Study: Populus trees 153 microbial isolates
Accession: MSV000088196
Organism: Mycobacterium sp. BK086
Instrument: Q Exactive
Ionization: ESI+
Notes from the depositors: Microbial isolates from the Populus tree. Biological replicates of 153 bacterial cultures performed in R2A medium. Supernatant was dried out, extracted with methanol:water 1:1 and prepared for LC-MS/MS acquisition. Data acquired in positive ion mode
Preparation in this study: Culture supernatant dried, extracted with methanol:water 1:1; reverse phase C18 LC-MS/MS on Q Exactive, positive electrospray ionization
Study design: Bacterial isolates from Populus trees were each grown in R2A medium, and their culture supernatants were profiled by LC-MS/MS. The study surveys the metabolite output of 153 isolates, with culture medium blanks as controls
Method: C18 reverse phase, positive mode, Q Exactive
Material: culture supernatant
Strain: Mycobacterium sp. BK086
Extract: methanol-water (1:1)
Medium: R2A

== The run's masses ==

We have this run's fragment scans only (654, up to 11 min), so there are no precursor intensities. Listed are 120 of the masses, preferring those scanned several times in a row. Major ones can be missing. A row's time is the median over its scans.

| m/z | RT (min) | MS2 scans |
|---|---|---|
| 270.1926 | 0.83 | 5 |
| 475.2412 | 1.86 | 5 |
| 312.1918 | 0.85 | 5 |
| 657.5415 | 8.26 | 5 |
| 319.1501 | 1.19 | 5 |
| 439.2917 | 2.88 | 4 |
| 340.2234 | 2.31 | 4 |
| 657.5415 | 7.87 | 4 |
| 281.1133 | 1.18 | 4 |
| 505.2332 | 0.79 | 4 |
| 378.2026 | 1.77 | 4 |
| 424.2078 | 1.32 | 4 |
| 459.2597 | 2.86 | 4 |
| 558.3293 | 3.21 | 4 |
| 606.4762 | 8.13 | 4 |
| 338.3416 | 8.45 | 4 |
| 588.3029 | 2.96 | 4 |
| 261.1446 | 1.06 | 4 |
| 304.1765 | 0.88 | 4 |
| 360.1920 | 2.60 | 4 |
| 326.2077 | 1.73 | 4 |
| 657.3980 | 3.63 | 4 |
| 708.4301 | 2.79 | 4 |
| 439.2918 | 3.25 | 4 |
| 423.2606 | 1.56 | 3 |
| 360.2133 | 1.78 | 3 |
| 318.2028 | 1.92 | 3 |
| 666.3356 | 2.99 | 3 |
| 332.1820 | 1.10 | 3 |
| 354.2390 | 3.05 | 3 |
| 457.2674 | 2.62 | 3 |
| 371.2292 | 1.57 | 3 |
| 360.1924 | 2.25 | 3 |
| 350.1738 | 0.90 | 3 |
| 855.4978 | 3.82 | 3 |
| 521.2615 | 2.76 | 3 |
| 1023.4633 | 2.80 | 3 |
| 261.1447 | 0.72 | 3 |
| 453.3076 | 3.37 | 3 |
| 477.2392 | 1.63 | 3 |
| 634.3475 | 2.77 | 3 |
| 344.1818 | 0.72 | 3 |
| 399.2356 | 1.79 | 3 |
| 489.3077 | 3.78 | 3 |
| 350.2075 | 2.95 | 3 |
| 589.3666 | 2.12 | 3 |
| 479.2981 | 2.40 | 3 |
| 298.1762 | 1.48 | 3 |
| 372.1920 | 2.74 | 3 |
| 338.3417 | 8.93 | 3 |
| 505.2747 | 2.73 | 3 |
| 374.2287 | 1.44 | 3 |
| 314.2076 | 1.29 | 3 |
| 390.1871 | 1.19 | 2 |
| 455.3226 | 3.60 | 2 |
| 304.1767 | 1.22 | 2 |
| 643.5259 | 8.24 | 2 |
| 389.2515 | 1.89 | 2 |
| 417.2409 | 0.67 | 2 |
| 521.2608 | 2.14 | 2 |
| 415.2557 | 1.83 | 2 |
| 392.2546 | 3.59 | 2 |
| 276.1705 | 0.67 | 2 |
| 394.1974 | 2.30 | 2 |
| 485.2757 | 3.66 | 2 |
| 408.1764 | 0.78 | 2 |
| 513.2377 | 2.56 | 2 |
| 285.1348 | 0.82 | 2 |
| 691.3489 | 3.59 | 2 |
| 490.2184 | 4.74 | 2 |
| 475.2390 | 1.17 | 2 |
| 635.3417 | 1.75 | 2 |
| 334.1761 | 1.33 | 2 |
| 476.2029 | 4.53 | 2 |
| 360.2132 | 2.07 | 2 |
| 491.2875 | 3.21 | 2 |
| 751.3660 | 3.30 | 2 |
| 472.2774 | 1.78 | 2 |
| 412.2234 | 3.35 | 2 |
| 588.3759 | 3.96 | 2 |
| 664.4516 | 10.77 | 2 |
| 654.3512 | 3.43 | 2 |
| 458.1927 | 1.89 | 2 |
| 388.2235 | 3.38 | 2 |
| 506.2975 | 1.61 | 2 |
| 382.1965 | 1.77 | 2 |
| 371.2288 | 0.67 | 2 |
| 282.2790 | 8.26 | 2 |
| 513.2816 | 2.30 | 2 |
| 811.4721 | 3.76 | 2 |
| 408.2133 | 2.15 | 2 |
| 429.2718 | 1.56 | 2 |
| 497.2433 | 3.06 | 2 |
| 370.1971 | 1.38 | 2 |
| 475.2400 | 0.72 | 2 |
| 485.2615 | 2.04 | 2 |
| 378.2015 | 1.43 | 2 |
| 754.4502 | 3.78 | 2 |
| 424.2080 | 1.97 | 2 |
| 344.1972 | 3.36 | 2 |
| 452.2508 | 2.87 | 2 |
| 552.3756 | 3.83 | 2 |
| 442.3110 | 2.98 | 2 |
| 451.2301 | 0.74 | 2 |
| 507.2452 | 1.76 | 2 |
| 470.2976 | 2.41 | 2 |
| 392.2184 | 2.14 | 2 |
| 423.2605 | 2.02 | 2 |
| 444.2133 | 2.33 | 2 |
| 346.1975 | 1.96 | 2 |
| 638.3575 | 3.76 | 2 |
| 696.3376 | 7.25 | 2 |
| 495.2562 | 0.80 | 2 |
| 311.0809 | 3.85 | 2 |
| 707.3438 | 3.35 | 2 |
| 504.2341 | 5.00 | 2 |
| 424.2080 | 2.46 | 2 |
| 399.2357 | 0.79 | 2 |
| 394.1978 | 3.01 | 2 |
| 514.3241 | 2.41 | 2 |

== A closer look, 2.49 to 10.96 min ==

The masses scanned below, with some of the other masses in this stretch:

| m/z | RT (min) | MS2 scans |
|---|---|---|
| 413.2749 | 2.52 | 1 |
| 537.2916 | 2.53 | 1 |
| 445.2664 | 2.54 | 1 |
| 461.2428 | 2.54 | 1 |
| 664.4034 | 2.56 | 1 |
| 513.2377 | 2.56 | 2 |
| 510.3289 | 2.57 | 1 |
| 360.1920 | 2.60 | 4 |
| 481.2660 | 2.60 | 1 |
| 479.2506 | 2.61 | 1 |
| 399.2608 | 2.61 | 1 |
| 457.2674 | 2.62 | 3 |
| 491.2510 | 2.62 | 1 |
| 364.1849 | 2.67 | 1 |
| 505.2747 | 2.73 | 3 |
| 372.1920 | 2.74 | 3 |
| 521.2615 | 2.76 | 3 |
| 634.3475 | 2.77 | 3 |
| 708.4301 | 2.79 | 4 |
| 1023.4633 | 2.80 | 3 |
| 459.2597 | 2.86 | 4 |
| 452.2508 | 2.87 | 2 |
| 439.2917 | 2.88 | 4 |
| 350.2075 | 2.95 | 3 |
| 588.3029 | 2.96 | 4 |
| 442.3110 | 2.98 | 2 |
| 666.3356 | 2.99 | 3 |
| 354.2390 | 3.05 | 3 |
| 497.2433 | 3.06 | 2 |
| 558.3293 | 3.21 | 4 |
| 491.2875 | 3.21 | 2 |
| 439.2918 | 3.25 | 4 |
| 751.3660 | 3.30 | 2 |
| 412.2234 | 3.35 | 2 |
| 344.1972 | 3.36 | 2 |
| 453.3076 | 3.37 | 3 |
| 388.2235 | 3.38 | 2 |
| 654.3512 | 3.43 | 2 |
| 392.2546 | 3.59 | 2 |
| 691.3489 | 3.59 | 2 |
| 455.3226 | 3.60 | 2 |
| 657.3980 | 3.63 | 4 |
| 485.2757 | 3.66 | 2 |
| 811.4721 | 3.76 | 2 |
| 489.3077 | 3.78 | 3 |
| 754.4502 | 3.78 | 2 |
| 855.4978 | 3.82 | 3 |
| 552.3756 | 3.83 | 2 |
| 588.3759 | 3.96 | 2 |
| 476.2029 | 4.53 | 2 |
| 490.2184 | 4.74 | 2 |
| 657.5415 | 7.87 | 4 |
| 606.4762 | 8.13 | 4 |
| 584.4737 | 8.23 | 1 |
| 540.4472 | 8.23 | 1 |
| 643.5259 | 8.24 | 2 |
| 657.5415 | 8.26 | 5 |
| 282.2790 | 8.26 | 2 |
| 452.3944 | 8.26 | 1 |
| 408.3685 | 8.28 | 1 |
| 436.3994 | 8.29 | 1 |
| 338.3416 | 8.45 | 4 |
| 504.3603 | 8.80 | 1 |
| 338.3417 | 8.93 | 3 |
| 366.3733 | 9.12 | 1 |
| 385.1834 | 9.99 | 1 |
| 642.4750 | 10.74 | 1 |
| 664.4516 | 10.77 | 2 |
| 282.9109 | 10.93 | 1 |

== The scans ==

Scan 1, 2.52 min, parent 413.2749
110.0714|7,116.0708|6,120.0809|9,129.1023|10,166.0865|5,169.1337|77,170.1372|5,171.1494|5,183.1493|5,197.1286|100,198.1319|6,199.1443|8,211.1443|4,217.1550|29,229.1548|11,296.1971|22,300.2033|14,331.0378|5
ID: Likely formula C20H36N4O5 ([M+H]+, ion C20H37N4O5+). Estimated probability 0.96. Class: Polypeptides.
Possible structures for C20H36N4O5 [M+H]+ (probability): CC(C)C(NC(=O)C(NC(=O)C(NC(=O)C1CCCN1)C(C)C)C(C)C)C(=O)O (in silico) (19%); not listed (81%)
Assigned peaks: 110.0714 C5H8N3+; 116.0708 C5H10NO2+; 166.0865 C9H12NO2+; 169.1337 C9H17N2O+; 171.1494 C9H19N2O+; 183.1493 C10H19N2O+; 197.1286 C10H17N2O2+; 199.1443 C10H19N2O2+; 211.1443 C11H19N2O2+; 217.1550 C10H21N2O3+; 229.1548 C11H21N2O3+; 296.1971 C15H26N3O3+

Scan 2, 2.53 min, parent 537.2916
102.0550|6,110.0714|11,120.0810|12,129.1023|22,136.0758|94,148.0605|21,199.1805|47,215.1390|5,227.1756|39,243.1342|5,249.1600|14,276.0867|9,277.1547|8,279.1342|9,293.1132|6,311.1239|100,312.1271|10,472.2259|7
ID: Likely formula C26H40N4O8 ([M+H]+, ion C26H41N4O8+). Estimated probability 1.00. Class: Polypeptides.
Assigned peaks: 102.0550 C4H8NO2+; 110.0714 C5H8N3+; 136.0758 C8H10NO+; 148.0605 C5H10NO4+; 199.1805 C11H23N2O+; 215.1390 C10H19N2O3+; 227.1756 C12H23N2O2+; 243.1342 C11H19N2O4+; 249.1600 C14H21N2O2+; 276.0867 C14H14NO5+; 277.1547 C15H21N2O3+; 279.1342 C14H19N2O4+; 293.1132 C14H17N2O5+; 311.1239 C14H19N2O6+

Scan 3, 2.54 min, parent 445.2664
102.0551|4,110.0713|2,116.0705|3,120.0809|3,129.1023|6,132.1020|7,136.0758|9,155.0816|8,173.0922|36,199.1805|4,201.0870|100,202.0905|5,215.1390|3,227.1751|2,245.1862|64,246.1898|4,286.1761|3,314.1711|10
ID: Likely formula C20H36N4O7 ([M+H]+, ion C20H37N4O7+). Estimated probability 1.00. Class: Polypeptides.
Assigned peaks: 102.0551 C4H8NO2+; 132.1020 C6H14NO2+; 136.0758 C8H10NO+; 155.0816 C7H11N2O2+; 173.0922 C7H13N2O3+; 201.0870 C8H13N2O4+; 245.1862 C12H25N2O3+; 314.1711 C14H24N3O5+

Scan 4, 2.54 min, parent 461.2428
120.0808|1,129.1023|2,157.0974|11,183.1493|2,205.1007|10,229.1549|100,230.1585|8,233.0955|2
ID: Composition C20H37N4O6S+; not identified further. Estimated probability 0.99. Class: Carboxylic acids and derivatives.
Assigned peaks: 157.0974 C7H13N2O2+; 229.1549 C11H21N2O3+

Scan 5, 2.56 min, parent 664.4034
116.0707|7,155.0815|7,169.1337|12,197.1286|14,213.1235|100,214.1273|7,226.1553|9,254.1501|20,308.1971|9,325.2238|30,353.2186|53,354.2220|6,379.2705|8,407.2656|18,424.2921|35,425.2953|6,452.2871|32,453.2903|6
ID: Likely formula C32H53N7O8 ([M+H]+, ion C32H54N7O8+). Estimated probability 0.97. Class: Polypeptides.
Assigned peaks: 116.0707 C5H10NO2+; 155.0815 C7H11N2O2+; 169.1337 C9H17N2O+; 197.1286 C10H17N2O2+; 213.1235 C10H17N2O3+; 226.1553 C11H20N3O2+; 254.1501 C12H20N3O3+; 308.1971 C16H26N3O3+; 325.2238 C16H29N4O3+; 452.2871 C22H38N5O5+

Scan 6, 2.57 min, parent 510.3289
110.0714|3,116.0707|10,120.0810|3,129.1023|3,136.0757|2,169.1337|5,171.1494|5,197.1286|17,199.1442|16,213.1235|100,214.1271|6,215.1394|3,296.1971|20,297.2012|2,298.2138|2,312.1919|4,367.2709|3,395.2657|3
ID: Likely formula C25H43N5O6 ([M+H]+, ion C25H44N5O6+). Estimated probability 1.00. Class: Polypeptides.
Possible structures for C25H43N5O6 [M+H]+ (probability): CC(C)C(N)C(=O)NC(C(=O)NC(C(=O)N1CCCC1C(=O)N1CCCC1C(=O)O)C(C)C)C(C)C (49%); CC(C)C(N)C(=O)NC(C(=O)N1CCCC1C(=O)NC(C(=O)N1CCCC1C(=O)O)C(C)C)C(C)C (3%); not listed (48%)
Assigned peaks: 116.0707 C5H10NO2+; 169.1337 C9H17N2O+; 171.1494 C9H19N2O+; 197.1286 C10H17N2O2+; 199.1442 C10H19N2O2+; 213.1235 C10H17N2O3+; 296.1971 C15H26N3O3+

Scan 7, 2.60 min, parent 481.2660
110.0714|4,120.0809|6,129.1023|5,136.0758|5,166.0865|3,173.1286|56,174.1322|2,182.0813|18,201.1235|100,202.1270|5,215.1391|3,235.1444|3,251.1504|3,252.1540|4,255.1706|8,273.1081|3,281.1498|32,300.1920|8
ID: Likely formula C23H36N4O7 ([M+H]+, ion C23H37N4O7+). Estimated probability 0.99. Class: Polypeptides.
Possible structures for C23H36N4O7 [M+H]+ (probability): CCC(C)C(NC(=O)C(N)CO)C(=O)NC(C(=O)NC(Cc1ccc(O)cc1)C(=O)O)C(C)C (in silico) (6%); CC(C)CC(NC(=O)C(N)CO)C(=O)NC(C(=O)NC(Cc1ccc(O)cc1)C(=O)O)C(C)C (in silico) (4%); not listed (90%)
Assigned peaks: 136.0758 C8H10NO+; 173.1286 C8H17N2O2+; 182.0813 C9H12NO3+; 201.1235 C9H17N2O3+; 255.1706 C13H23N2O3+; 281.1498 C14H21N2O4+; 300.1920 C14H26N3O4+

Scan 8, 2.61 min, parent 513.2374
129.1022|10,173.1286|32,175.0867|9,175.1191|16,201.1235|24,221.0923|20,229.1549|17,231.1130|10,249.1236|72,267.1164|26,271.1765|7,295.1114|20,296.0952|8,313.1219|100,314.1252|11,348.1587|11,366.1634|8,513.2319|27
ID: Likely formula C23H36N4O7S ([M+H]+, ion C23H37N4O7S+). Estimated probability 0.98. Class: Carboxylic acids and derivatives.
Assigned peaks: 173.1286 C8H17N2O2+; 175.0867 C10H11N2O+; 175.1191 C6H15N4O2+; 201.1235 C9H17N2O3+; 221.0923 C11H13N2O3+; 229.1549 C11H21N2O3+; 231.1130 C13H15N2O2+; 249.1236 C13H17N2O3+; 271.1765 C12H23N4O3+; 295.1114 C14H19N2O3S+; 296.0952 C14H18NO4S+; 313.1219 C14H21N2O4S+; 366.1634 C21H24N3OS+

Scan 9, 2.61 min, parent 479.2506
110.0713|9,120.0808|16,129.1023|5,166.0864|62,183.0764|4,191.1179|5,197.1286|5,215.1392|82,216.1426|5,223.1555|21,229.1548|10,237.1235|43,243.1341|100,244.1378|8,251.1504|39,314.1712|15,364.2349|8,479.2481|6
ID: Likely formula C23H34N4O7 ([M+H]+, ion C23H35N4O7+). Estimated probability 0.99.
Assigned peaks: 110.0713 C5H8N3+; 166.0864 C9H12NO2+; 183.0764 C8H11N2O3+; 191.1179 C11H15N2O+; 197.1286 C10H17N2O2+; 215.1392 C10H19N2O3+; 223.1555 C11H19N4O+; 229.1548 C11H21N2O3+; 237.1235 C12H17N2O3+; 243.1341 C11H19N2O4+; 251.1504 C12H19N4O2+; 314.1712 C14H24N3O5+; 479.2481 C23H35N4O7+ (precursor)

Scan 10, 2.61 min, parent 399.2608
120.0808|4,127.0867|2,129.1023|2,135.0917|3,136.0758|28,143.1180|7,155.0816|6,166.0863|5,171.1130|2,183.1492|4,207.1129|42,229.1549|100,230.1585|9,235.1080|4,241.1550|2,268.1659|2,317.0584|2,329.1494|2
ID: Likely formula C19H34N4O5 ([M+H]+, ion C19H35N4O5+). Estimated probability 0.95. Class: Polypeptides.
Assigned peaks: 136.0758 C8H10NO+; 143.1180 C7H15N2O+; 155.0816 C7H11N2O2+; 166.0863 C9H12NO2+; 207.1129 C11H15N2O2+; 229.1549 C11H21N2O3+

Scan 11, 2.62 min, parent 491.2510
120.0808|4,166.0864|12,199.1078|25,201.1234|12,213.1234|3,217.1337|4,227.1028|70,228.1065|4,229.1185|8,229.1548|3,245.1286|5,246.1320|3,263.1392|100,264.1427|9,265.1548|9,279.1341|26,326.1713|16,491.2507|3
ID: Likely formula C24H34N4O7 ([M+H]+, ion C24H35N4O7+). Estimated probability 0.98.
Possible structures for C24H34N4O7 [M+H]+ (probability): CC(C)C(NC(=O)C(CCC(=O)O)NC(=O)C1CCCN1)C(=O)NC(Cc1ccccc1)C(=O)O (in silico) (13%); not listed (87%)
Assigned peaks: 166.0864 C9H12NO2+; 199.1078 C9H15N2O3+; 201.1234 C9H17N2O3+; 217.1337 C13H17N2O+; 227.1028 C10H15N2O4+; 229.1185 C10H17N2O4+; 245.1286 C14H17N2O2+; 263.1392 C14H19N2O3+; 265.1548 C14H21N2O3+; 279.1341 C14H19N2O4+; 326.1713 C15H24N3O5+; 491.2507 C24H35N4O7+ (precursor)

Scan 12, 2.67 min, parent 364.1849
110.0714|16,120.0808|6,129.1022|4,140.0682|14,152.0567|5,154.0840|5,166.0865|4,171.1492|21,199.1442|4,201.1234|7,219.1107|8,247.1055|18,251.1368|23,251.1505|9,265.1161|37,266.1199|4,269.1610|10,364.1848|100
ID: Likely formula C16H27N3O5 ([M+Na]+, ion C16H27N3NaO5+). Estimated probability 0.96.
Assigned peaks: 110.0714 C5H8N3+; 140.0682 C5H11NNaO2+; 154.0840 C6H13NNaO2+; 166.0865 C9H12NO2+; 171.1492 C9H19N2O+; 199.1442 C10H19N2O2+; 201.1234 C9H17N2O3+; 219.1107 C10H16N2NaO2+; 247.1055 C11H16N2NaO3+; 251.1368 C11H20N2NaO3+; 265.1161 C11H18N2NaO4+ loss of C5H9NO; 364.1848 C16H27N3NaO5+ (precursor)

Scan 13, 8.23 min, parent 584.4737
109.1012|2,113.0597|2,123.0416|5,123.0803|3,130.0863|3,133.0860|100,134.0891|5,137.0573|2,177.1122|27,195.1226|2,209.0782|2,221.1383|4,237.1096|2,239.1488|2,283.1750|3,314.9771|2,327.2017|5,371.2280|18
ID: Tentative composition C30H66NO9+. Estimated probability 0.66.
Possible structures for C30H62O9 [M+NH4]+ (probability): CCCCCCCCCCCCCCOCCOCCOCCOCCOCCOCCOCCOCCO (47%); not listed (53%)
Assigned peaks: 133.0860 C6H13O3+; 177.1122 C8H17O4+; 327.2017 C14H31O8+; 371.2280 C16H35O9+

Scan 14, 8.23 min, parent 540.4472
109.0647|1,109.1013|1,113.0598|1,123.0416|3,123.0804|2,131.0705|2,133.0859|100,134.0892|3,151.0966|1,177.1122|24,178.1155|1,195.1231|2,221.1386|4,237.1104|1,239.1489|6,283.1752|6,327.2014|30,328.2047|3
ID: [M+NH4]+ of C28H58O8; a weak lead is CCCCCCCCCCCCCCOCCOCCOCCOCCOCCOCCOCCO or something close to it. Estimated probability 0.51. Class: Organooxygen compounds.
Assigned peaks: 239.1489 C10H23O6+; 283.1752 C12H27O7+; 327.2014 C14H31O8+

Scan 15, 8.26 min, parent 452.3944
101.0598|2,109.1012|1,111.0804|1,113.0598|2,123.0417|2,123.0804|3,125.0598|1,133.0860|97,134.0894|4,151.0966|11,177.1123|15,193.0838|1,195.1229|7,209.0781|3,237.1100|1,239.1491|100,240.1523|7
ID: Likely formula C24H50O6 ([M+NH4]+, ion C24H54NO6+). Estimated probability 0.75. Class: Organooxygen compounds.
Assigned peaks: 151.0966 C6H15O4+; 195.1229 C8H19O5+; 239.1491 C10H23O6+

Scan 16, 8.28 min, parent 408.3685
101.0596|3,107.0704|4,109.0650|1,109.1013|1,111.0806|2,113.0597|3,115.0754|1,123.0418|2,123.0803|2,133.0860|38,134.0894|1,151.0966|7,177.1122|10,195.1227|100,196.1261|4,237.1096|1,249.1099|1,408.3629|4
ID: [M+NH4]+ of C22H46O5; a weak lead is 2-[2-[2-(2-tetradecoxyethoxy)ethoxy]ethoxy]ethanol, CCCCCCCCCCCCCCOCCOCCOCCOCCO or something close to it. Estimated probability 0.69. Class: Organooxygen compounds.
Assigned peaks: 107.0704 C4H11O3+; 151.0966 C6H15O4+; 195.1227 C8H19O5+

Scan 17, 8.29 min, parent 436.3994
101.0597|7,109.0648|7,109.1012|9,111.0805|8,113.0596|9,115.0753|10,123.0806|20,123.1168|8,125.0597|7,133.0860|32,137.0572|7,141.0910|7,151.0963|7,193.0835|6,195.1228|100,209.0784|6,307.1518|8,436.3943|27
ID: [M+NH4]+ of C24H50O5; a weak lead is 2-[2-[2-(2-hexadecoxyethoxy)ethoxy]ethoxy]ethanol, CCCCCCCCCCCCCCCCOCCOCCOCCOCCO or something close to it. Estimated probability 0.65. Class: Organooxygen compounds.
Assigned peaks: 101.0597 C5H9O2+; 109.0648 C7H9O+; 109.1012 C8H13+; 111.0805 C7H11O+; 113.0596 C6H9O2+; 115.0753 C6H11O2+; 123.0806 C8H11O+; 123.1168 C9H15+; 125.0597 C7H9O2+; 141.0910 C8H13O2+; 151.0963 C6H15O4+; 195.1228 C8H19O5+

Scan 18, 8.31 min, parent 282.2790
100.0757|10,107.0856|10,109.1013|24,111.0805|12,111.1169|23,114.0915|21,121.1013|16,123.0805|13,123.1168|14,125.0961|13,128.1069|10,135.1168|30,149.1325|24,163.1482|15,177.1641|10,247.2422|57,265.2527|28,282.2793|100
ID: Tentatively the lipid FA 18:1 amide (C18H35NO, [M+H]+). Estimated probability 0.51.
Assigned peaks: 100.0757 C5H10NO+; 107.0856 C8H11+; 109.1013 C8H13+; 111.0805 C7H11O+; 111.1169 C8H15+; 114.0915 C6H12NO+; 121.1013 C9H13+; 123.0805 C8H11O+; 123.1168 C9H15+; 125.0961 C8H13O+; 128.1069 C7H14NO+; 135.1168 C10H15+; 149.1325 C11H17+; 247.2422 C18H31+ loss of H2O + NH3; 265.2527 C18H33O+ loss of NH3; 282.2793 C18H36NO+ (precursor)

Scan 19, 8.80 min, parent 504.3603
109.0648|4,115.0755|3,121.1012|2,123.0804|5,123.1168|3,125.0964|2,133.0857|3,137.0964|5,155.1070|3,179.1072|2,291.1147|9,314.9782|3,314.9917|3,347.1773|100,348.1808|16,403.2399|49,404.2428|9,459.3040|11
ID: Mass differences fit C2H7N to 459.3040. Fragments with one fitting formula: 123.0804 C8H11O+. No confident formula. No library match.

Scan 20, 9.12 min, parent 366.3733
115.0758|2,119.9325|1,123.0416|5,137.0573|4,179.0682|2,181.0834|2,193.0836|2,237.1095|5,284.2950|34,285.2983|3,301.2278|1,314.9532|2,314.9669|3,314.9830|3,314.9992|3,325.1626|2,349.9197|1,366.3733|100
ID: Tentative composition C24H48NO+. Estimated probability 0.70.
Possible structures for C24H47NO [M+H]+ (probability): N-cyclohexyloctadecanamide, CCCCCCCCCCCCCCCCCC(=O)NC1CCCCC1 (35%); not listed (65%)
Assigned peaks: 284.2950 C18H38NO+ loss of C6H10; 366.3733 C24H48NO+ (precursor)

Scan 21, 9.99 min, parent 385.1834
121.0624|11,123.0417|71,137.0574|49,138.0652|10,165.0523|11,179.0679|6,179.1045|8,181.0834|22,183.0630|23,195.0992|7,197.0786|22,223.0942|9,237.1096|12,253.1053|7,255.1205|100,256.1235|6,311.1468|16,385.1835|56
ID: Tentative composition C17H30NaO8+. Estimated probability 0.60.
Assigned peaks: 121.0624 C6H10NaO+; 123.0417 C5H8NaO2+; 137.0574 C6H10NaO2+; 165.0523 C7H10NaO3+; 179.0679 C8H12NaO3+; 179.1045 C9H16NaO2+; 181.0834 C8H14NaO3+; 183.0630 C7H12NaO4+; 195.0992 C9H16NaO3+; 197.0786 C8H14NaO4+; 223.0942 C10H16NaO4+; 237.1096 C11H18NaO4+; 253.1053 C11H18NaO5+; 255.1205 C11H20NaO5+; 311.1468 C14H24NaO6+ loss of C3H6O2; 385.1835 C17H30NaO8+ (precursor)

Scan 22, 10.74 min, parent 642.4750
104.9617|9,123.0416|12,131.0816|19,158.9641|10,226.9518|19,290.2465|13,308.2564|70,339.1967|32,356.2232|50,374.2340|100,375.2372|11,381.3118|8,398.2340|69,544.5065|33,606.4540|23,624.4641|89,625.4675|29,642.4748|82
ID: Likely formula C34H69NO6S ([M+Na]+, ion C34H69NNaO6S+). Estimated probability 0.86. Class: Fatty Acyls. This ion alone may not settle the call.
Assigned peaks: 104.9617 H2NaO3S+; 123.0416 C5H8NaO2+; 290.2465 C17H33NNaO+; 308.2564 C17H35NNaO2+; 356.2232 C17H35NNaO3S+; 374.2340 C17H37NNaO4S+; 398.2340 C19H37NNaO4S+; 544.5065 C34H67NNaO2+ loss of H2O4S; 624.4641 C34H67NNaO5S+ loss of H2O; 642.4748 C34H69NNaO6S+ (precursor)

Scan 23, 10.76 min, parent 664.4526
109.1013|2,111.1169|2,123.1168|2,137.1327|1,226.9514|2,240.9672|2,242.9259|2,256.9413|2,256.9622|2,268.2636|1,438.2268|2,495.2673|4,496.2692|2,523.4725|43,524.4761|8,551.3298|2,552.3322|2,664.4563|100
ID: Fragments with one fitting formula: 123.1168 C9H15+, 109.1013 C8H13+. No confident formula. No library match.

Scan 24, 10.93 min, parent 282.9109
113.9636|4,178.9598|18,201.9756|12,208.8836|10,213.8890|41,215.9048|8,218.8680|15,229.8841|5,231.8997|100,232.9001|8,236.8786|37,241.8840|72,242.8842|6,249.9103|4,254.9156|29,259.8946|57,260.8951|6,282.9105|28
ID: Likely inorganic or metal-containing ion. Estimated probability 0.80.

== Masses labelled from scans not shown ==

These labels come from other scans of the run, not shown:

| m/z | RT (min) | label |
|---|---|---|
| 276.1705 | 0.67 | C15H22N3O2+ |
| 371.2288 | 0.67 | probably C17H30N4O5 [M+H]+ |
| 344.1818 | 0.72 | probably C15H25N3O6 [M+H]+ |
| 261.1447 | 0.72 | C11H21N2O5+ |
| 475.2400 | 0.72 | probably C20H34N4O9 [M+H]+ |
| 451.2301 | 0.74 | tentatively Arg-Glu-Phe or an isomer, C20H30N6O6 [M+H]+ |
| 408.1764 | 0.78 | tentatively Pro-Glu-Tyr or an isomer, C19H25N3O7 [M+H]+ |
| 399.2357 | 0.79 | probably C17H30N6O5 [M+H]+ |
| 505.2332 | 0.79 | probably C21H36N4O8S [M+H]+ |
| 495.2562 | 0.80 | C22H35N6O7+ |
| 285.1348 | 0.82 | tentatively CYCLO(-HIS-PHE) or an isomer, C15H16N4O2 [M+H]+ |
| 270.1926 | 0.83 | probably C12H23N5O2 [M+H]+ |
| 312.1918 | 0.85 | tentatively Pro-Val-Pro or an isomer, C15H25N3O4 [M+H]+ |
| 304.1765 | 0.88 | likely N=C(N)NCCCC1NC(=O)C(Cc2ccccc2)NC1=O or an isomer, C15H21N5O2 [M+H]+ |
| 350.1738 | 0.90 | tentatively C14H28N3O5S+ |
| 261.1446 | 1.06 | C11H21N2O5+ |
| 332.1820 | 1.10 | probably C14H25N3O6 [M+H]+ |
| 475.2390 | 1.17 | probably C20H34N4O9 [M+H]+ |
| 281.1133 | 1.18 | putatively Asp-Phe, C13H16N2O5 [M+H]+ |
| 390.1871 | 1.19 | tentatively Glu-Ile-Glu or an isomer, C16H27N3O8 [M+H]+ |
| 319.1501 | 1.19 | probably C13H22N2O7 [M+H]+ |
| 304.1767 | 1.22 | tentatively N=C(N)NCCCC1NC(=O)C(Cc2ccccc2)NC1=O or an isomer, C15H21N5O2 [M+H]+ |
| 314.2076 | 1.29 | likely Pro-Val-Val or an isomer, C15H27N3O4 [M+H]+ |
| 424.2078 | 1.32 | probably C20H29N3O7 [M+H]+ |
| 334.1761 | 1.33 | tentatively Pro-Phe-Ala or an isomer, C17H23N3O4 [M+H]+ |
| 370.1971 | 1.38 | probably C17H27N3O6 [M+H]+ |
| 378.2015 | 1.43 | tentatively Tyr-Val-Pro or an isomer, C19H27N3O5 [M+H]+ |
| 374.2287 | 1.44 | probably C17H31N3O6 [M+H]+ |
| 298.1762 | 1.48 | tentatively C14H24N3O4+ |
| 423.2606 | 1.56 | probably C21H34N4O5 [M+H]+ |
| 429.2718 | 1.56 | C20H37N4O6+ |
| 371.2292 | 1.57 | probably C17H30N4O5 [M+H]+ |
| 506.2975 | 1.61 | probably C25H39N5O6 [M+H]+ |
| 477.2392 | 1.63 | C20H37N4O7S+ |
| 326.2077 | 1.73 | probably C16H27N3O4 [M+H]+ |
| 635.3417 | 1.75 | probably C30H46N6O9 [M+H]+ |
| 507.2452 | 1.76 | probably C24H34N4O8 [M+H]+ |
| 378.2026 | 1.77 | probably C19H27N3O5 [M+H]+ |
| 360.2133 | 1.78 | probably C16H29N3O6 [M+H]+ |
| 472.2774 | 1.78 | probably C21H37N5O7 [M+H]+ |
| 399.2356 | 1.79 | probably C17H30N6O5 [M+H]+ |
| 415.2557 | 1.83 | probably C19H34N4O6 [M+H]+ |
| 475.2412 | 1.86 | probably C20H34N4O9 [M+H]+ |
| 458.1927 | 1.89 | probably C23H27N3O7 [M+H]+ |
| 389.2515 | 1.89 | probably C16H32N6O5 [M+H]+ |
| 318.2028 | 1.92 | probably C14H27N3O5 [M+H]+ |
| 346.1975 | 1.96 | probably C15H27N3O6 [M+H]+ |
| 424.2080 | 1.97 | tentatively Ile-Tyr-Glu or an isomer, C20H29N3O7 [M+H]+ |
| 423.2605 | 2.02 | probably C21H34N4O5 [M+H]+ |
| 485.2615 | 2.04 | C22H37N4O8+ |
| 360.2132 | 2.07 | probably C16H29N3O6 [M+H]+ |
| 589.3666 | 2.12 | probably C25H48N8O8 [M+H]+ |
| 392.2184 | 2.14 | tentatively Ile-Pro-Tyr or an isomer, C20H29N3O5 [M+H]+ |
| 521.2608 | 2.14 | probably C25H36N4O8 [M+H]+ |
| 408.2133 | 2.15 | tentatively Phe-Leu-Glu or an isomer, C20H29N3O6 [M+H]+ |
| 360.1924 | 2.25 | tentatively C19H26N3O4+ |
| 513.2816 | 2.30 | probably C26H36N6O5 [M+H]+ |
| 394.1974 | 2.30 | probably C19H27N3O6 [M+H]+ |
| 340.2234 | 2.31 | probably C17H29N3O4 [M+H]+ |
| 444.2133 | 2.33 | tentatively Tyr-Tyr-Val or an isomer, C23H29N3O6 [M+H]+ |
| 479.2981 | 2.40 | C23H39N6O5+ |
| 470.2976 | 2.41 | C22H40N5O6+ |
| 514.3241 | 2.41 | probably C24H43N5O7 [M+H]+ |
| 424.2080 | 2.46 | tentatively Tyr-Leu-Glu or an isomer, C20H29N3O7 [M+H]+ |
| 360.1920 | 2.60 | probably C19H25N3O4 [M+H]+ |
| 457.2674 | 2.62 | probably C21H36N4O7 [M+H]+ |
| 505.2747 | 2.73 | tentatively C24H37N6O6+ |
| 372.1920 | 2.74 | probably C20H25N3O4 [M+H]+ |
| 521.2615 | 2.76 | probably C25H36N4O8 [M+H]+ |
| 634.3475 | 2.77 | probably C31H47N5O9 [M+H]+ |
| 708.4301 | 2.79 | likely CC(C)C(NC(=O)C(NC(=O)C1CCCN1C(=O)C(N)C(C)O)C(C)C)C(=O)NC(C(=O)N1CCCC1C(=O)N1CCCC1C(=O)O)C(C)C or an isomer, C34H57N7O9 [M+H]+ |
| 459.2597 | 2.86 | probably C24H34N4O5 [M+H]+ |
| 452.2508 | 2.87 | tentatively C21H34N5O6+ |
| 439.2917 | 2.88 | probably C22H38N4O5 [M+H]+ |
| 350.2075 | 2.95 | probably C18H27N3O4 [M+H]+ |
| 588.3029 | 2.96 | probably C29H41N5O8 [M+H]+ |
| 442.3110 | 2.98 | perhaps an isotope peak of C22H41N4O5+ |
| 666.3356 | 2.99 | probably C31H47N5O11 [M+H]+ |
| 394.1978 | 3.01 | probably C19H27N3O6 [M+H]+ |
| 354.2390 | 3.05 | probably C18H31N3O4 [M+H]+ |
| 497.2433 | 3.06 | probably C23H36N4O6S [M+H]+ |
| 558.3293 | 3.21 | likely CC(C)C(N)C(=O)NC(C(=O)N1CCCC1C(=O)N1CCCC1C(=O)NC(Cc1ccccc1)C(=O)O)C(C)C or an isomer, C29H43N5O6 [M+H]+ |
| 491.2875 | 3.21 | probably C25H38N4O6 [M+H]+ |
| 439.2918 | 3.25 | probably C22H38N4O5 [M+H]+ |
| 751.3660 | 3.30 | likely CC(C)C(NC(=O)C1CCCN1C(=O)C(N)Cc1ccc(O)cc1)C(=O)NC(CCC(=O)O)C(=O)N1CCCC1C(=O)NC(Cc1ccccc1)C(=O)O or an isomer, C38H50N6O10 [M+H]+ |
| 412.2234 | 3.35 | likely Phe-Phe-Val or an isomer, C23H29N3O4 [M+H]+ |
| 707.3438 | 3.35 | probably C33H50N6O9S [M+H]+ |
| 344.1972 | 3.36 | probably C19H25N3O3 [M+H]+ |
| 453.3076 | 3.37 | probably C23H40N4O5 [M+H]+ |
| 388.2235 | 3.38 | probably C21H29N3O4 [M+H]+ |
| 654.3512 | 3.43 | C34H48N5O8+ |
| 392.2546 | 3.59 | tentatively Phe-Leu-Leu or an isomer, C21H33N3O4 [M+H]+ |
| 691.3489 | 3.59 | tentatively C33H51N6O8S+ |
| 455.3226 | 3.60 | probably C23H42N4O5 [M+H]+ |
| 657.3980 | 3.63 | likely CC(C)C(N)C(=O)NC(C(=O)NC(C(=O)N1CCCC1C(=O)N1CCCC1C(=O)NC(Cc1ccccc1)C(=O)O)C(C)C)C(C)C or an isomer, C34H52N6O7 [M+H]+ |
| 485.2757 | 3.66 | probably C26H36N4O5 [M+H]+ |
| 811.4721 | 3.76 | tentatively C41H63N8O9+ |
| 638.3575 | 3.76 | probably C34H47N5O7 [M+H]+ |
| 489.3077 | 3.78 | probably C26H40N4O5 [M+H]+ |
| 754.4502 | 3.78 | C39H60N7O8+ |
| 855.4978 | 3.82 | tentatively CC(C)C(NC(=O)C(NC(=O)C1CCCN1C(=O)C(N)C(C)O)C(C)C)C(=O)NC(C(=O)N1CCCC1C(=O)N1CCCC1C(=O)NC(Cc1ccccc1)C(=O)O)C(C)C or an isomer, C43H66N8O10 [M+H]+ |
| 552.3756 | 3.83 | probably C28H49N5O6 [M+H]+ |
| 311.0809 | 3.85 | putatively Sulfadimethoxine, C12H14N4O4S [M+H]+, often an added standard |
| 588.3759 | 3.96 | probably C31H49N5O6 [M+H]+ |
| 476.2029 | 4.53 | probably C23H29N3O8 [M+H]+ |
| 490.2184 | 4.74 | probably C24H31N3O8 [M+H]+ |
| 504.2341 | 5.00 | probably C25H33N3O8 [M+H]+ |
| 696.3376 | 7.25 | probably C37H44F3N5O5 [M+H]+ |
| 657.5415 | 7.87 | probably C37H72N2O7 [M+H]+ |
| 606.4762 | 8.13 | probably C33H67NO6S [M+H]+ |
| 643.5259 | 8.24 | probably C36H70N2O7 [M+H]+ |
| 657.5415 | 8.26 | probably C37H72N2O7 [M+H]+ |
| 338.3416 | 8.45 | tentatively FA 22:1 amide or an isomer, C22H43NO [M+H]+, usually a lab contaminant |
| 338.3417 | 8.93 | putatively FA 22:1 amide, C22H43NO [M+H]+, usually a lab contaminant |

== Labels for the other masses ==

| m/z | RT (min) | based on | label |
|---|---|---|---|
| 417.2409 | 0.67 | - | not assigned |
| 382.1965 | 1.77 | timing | probably [M+Na]+ of the molecule that gives 360.2133 (C16H29N3O6) |
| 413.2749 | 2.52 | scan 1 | probably C20H36N4O5 [M+H]+ |
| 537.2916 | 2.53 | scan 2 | probably C26H40N4O8 [M+H]+ |
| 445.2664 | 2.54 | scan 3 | probably C20H36N4O7 [M+H]+ |
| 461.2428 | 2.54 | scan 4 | C20H37N4O6S+ |
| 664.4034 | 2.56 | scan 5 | probably C32H53N7O8 [M+H]+ |
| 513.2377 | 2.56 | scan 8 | probably C23H36N4O7S [M+H]+ |
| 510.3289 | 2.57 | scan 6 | probably C25H43N5O6 [M+H]+ |
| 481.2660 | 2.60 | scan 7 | probably C23H36N4O7 [M+H]+ |
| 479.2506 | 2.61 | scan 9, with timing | probably C23H34N4O7 [M+H]+, though it may just be [M+Na]+ of the molecule that gives 457.2674 (C21H36N4O7) |
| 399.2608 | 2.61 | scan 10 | probably C19H34N4O5 [M+H]+ |
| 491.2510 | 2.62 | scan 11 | probably C24H34N4O7 [M+H]+ |
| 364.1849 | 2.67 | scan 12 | probably C16H27N3O5 [M+Na]+ |
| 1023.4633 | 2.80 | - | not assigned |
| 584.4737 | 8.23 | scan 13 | tentatively C30H66NO9+, in a PEG-type series, so probably a contaminant |
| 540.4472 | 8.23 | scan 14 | tentatively CCCCCCCCCCCCCCOCCOCCOCCOCCOCCOCCOCCO or an isomer, C28H58O8 [M+NH4]+, usually a lab contaminant |
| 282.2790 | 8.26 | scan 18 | tentatively FA 18:1 amide, C18H35NO [M+H]+, usually a lab contaminant |
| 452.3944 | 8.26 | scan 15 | probably C24H50O6 [M+NH4]+, in a PEG-type series, so probably a contaminant |
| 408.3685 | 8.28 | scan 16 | tentatively 2-[2-[2-(2-tetradecoxyethoxy)ethoxy]ethoxy]ethanol or an isomer, C22H46O5 [M+NH4]+, usually a lab contaminant |
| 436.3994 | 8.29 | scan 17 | tentatively 2-[2-[2-(2-hexadecoxyethoxy)ethoxy]ethoxy]ethanol or an isomer, C24H50O5 [M+NH4]+, usually a lab contaminant |
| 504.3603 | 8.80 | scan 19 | not assigned |
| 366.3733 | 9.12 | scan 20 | tentatively C24H48NO+ |
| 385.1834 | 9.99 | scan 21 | tentatively C17H30NaO8+ |
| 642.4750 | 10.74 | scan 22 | probably C34H69NO6S [M+Na]+ |
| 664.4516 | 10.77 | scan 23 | not assigned |
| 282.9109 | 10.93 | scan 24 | probably an inorganic or metal-containing ion |

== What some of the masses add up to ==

- At 1.78 min, 2 masses probably come from one molecule, C16H29N3O6: 360.2133 [M+H]+ and 382.1965 [M+Na]+.